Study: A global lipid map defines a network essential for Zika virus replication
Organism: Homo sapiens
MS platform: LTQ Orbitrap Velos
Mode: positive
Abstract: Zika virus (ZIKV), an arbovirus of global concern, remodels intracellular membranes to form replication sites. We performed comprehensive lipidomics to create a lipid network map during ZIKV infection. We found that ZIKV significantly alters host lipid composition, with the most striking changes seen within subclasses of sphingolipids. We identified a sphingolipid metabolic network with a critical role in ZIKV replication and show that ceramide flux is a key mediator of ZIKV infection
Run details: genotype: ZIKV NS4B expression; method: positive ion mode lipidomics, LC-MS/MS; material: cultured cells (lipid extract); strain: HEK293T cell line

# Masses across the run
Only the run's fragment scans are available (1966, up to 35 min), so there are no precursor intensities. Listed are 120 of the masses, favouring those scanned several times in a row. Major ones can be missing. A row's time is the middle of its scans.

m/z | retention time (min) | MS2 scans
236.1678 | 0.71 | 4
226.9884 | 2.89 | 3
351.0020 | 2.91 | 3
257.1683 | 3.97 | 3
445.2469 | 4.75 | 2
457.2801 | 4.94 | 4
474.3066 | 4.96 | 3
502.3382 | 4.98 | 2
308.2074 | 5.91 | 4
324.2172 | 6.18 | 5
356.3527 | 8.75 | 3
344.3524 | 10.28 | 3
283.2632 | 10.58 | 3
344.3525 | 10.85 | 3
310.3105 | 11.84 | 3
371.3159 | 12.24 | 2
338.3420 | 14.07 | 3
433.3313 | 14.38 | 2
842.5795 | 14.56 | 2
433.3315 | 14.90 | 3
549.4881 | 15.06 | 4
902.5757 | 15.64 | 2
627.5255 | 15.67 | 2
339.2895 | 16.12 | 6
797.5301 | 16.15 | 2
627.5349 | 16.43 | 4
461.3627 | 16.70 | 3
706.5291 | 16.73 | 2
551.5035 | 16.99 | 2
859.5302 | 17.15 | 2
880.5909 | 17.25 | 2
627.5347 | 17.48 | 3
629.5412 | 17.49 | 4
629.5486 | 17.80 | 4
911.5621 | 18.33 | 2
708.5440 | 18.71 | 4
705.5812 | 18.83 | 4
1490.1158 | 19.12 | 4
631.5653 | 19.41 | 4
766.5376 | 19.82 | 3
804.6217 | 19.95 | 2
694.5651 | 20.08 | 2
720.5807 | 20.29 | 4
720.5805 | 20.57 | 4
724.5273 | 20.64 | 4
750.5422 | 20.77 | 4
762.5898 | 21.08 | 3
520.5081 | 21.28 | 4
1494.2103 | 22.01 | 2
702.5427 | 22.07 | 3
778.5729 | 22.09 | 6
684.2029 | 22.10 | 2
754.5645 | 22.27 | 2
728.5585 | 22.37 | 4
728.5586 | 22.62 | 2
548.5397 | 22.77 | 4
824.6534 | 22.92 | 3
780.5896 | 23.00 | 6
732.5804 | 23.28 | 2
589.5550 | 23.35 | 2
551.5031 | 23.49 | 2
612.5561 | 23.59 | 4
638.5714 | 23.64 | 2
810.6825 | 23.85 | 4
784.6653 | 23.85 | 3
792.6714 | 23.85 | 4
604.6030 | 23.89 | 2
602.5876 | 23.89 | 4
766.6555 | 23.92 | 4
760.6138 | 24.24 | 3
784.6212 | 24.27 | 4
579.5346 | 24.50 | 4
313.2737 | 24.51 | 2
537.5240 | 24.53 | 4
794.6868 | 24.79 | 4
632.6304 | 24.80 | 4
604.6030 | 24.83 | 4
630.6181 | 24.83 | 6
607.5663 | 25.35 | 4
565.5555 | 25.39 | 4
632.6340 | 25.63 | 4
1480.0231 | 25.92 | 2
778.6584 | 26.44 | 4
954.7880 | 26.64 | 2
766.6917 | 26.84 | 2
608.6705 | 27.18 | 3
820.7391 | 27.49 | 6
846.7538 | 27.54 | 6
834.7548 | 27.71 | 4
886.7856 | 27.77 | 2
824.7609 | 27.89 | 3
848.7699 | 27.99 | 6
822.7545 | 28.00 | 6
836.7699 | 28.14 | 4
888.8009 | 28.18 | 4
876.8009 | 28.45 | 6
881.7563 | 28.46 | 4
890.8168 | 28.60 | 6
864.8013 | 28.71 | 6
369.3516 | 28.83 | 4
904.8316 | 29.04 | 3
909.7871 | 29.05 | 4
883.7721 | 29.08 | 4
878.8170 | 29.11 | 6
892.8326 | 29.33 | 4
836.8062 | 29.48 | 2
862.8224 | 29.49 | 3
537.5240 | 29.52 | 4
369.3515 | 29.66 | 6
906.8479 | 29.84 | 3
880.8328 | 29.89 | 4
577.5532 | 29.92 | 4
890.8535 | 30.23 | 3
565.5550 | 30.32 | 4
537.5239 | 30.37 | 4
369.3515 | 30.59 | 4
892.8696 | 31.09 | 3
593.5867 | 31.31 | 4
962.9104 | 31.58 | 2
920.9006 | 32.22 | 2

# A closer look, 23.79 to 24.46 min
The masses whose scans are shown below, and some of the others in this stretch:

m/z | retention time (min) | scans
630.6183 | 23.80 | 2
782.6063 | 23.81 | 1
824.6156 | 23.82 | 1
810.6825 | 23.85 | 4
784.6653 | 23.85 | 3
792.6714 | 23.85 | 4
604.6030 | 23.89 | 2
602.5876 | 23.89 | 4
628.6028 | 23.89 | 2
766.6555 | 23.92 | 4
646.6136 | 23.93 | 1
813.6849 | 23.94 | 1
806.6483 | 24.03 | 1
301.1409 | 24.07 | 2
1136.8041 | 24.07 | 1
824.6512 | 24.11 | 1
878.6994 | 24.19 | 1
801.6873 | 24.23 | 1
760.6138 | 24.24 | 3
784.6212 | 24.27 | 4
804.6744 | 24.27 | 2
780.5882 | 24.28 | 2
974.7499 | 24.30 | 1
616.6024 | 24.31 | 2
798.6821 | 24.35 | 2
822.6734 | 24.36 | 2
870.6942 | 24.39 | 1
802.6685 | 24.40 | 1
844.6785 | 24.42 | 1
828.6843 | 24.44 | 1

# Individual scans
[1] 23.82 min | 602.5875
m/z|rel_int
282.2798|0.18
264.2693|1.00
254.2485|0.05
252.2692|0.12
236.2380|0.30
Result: ceramide; Cer 40:2;O2; C40H77NO3; [M+H-H2O]+.
Peak assignments:
  282.2798 = C18H36NO+
  264.2693 = C18H34N+
  254.2485 = C16H32NO+
  252.2692 = C17H34N+
  236.2380 = C16H30N+

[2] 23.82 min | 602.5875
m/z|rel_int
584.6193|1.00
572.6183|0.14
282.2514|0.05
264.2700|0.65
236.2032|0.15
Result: Cer 18:1;O2/22:1, C40H77NO3, [M+H-H2O]+; ceramide by its class-specific fragments.
Peak assignments:
  264.2700 = C18H34N+

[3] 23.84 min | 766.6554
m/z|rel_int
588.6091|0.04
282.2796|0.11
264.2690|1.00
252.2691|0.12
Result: Ion C46H88NO7+, likely [M+H-H2O]+ of C46H89NO8; structure open. Estimated probability 0.99. Class: Sphingolipids.
Peak assignments:
  588.6091 = C40H78NO+ (loss of C6H10O6)
  282.2796 = C18H36NO+
  264.2690 = C18H34N+
  252.2691 = C17H34N+

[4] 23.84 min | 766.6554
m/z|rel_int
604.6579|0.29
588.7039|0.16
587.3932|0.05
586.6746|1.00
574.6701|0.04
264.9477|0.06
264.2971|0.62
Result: Composition C46H88NO7+; not identified further. A better scan would help confirm this. Some main peaks are unassigned, so the spectrum may be mixed.

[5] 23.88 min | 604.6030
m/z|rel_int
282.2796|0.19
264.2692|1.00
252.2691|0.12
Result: Cer 18:1;O2/22:0, C40H79NO3, [M+H-H2O]+; ceramide by its class-specific fragments. Double-bond positions are not determined.
Peak assignments:
  282.2796 = C18H36NO+
  264.2692 = C18H34N+
  252.2691 = C17H34N+

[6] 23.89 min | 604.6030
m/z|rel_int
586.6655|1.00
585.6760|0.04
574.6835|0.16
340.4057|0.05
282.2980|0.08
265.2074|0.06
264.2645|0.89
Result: Ion formula probably C40H78NO2+. Some main peaks are unassigned, so the spectrum may be mixed.

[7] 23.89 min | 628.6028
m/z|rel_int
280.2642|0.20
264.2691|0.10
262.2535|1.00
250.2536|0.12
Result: Composition C42H78NO2+; not identified further. Estimated probability 1.00.
Peak assignments:
  280.2642 = C18H34NO+
  264.2691 = C18H34N+
  262.2535 = C18H32N+
  250.2536 = C17H32N+

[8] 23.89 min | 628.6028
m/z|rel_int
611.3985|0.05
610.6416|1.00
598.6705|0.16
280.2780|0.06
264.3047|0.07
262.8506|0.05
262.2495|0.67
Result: Composition C42H78NO2+; not identified further. A better scan would help confirm this. Some main peaks are unassigned, so the spectrum may be mixed.

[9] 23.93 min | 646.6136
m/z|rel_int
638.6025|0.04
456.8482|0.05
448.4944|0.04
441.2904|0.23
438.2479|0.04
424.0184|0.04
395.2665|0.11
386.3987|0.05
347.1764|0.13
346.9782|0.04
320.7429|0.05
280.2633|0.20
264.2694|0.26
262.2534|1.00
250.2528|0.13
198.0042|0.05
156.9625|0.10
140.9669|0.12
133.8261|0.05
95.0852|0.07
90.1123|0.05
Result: Ion formula probably C42H80NO3+. This ion alone may not settle the call. Estimated probability 0.77.
Peak assignments:
  386.3987 = C24H52NO2+
  280.2633 = C18H34NO+
  264.2694 = C18H34N+
  262.2534 = C18H32N+
  250.2528 = C17H32N+
  95.0852 = C7H11+

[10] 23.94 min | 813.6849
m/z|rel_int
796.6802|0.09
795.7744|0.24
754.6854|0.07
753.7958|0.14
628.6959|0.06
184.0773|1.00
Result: Composition C47H94N2O6P+; not identified further.

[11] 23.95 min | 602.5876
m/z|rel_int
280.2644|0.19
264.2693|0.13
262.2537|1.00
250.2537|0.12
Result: Composition C40H76NO2+; not identified further. Estimated probability 1.00. Class: Fatty Acyls.
Peak assignments:
  280.2644 = C18H34NO+
  264.2693 = C18H34N+
  262.2537 = C18H32N+
  250.2537 = C17H32N+

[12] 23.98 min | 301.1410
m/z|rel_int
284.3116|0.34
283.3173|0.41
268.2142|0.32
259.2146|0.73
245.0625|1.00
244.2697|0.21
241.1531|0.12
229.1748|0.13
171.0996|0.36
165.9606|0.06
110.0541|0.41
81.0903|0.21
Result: Ion formula probably C16H22NaO4+.

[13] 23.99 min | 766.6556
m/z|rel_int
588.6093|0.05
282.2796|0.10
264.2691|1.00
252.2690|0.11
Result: Ion C46H88NO7+, likely [M+H-H2O]+ of C46H89NO8; structure open. Estimated probability 0.99.
Peak assignments:
  588.6093 = C40H78NO+ (loss of C6H10O6)
  282.2796 = C18H36NO+
  264.2691 = C18H34N+
  252.2690 = C17H34N+

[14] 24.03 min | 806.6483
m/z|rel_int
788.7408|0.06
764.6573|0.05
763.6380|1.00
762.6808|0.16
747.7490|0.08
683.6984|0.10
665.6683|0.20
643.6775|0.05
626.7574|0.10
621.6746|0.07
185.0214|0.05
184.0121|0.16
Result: Ion formula probably C46H89NNaO8+. This ion alone may not settle the call.

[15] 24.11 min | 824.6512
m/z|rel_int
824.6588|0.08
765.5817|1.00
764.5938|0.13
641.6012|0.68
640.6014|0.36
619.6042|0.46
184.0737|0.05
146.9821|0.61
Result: Ion formula probably C46H92NNaO7P+. Estimated probability 0.64.
Peak assignments:
  824.6588 = precursor
  764.5938 = C43H84NNaO6P+ (loss of C3H8O)
  619.6042 = C41H79O3+
  146.9821 = C2H5NaO4P+

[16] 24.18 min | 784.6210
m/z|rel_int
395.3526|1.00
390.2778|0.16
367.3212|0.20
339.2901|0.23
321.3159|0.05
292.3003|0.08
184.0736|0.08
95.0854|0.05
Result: Ion C45H87NO7P+, likely [M+H]+ of C45H86NO7P; structure open. Estimated probability 0.95.
Peak assignments:
  395.3526 = C25H47O3+
  390.2778 = C20H41NO4P+
  367.3212 = C23H43O3+
  339.2901 = C21H39O3+
  321.3159 = C22H41O+
  292.3003 = C20H38N+
  184.0736 = C5H15NO4P+
  95.0854 = C7H11+

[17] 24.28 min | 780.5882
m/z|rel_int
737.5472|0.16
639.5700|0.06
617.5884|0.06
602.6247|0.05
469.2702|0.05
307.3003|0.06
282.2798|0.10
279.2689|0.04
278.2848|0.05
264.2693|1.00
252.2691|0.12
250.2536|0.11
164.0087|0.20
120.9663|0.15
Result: No formula scored well. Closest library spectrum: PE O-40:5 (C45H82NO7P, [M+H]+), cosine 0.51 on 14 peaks; too weak to name it.

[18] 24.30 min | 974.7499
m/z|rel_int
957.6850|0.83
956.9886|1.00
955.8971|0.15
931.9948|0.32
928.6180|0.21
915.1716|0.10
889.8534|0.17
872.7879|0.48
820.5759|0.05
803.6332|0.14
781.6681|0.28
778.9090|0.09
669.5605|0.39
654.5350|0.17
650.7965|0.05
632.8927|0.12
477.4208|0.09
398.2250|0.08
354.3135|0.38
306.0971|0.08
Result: Ion formula probably C54H104NO13+. A better scan would help confirm this.

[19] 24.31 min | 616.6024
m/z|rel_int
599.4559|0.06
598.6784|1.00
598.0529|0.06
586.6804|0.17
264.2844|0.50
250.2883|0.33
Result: Composition C41H78NO2+; not identified further. A better scan would help confirm this. Some main peaks are unassigned, so the spectrum may be mixed.

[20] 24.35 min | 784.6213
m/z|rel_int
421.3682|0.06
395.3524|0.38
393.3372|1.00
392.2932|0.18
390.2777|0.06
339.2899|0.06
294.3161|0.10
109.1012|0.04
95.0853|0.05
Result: Ion C45H87NO7P+, likely [M+H]+ of C45H86NO7P; structure open. Estimated probability 0.98.
Peak assignments:
  421.3682 = C27H49O3+
  395.3524 = C25H47O3+
  393.3372 = C25H45O3+
  392.2932 = C20H43NO4P+
  390.2777 = C20H41NO4P+
  339.2899 = C21H39O3+
  294.3161 = C20H40N+
  109.1012 = C8H13+
  95.0853 = C7H11+

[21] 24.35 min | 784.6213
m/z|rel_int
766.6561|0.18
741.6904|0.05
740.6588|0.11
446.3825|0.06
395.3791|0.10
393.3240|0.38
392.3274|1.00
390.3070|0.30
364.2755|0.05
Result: Ion formula probably C45H87NO7P+.

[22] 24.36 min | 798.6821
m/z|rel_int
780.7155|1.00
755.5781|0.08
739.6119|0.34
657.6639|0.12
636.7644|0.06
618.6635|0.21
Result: Ion formula probably C47H92NO8+. A better scan would help confirm this.

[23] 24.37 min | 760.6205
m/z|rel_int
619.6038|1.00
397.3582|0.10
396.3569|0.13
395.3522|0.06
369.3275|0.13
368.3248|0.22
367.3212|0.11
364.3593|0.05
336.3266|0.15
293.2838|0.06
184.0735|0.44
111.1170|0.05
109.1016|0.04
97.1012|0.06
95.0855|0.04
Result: Composition C43H87NO7P+; not identified further. Estimated probability 0.98.
Peak assignments:
  619.6038 = C41H79O3+ (loss of C2H8NO4P)
  395.3522 = C25H47O3+
  367.3212 = C23H43O3+
  336.3266 = C22H42NO+
  293.2838 = C20H37O+
  184.0735 = C5H15NO4P+
  111.1170 = C8H15+
  109.1016 = C8H13+
  97.1012 = C7H13+
  95.0855 = C7H11+

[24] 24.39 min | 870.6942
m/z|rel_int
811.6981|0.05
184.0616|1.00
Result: A weak lead: PC 42:2, C50H97NO8P, [M]+. A better scan would help confirm this. Estimated probability 0.67.
Peak assignments:
  811.6981 = C49H96O6P+ (loss of CHNO2)
  184.0616 = C8H10NO4+

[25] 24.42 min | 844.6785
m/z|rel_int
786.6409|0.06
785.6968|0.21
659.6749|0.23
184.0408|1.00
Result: Ion formula probably C48H95NO8P+. A better scan would help confirm this.

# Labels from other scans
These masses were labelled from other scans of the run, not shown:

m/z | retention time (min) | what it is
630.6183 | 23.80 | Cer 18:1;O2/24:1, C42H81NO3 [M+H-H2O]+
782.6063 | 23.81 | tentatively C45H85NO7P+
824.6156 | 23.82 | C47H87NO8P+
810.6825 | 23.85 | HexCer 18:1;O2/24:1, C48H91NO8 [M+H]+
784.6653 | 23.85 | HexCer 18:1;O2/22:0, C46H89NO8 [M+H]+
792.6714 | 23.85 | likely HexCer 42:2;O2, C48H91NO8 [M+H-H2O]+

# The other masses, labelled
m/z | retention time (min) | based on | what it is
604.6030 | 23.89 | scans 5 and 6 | Cer 18:1;O2/22:0, C40H79NO3 [M+H-H2O]+
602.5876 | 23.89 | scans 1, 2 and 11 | Cer 40:2;O2, C40H77NO3 [M+H-H2O]+
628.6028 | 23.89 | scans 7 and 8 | C42H78NO2+
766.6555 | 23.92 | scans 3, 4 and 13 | probably C46H89NO8 [M+H-H2O]+
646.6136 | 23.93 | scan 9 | tentatively C42H80NO3+
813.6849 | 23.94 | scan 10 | probably C47H94N2O6P+
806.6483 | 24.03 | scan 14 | tentatively C46H89NNaO8+
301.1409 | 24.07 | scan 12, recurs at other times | tentatively C16H22NaO4+ (perhaps background, or a peak's tail)
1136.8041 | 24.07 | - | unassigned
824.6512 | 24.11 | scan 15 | tentatively C46H92NNaO7P+
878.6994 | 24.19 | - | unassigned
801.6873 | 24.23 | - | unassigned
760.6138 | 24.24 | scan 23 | C43H87NO7P+
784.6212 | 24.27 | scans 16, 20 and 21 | probably C45H86NO7P [M+H]+
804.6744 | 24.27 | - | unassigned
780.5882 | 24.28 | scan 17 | unassigned
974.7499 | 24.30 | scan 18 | tentatively C54H104NO13+
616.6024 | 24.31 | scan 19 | probably C41H78NO2+ (the spectrum may be mixed)
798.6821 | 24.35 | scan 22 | tentatively C47H92NO8+
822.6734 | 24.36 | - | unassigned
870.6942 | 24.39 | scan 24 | tentatively PC 42:2, C50H97NO8P [M]+
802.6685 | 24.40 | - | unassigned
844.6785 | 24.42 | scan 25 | tentatively C48H95NO8P+
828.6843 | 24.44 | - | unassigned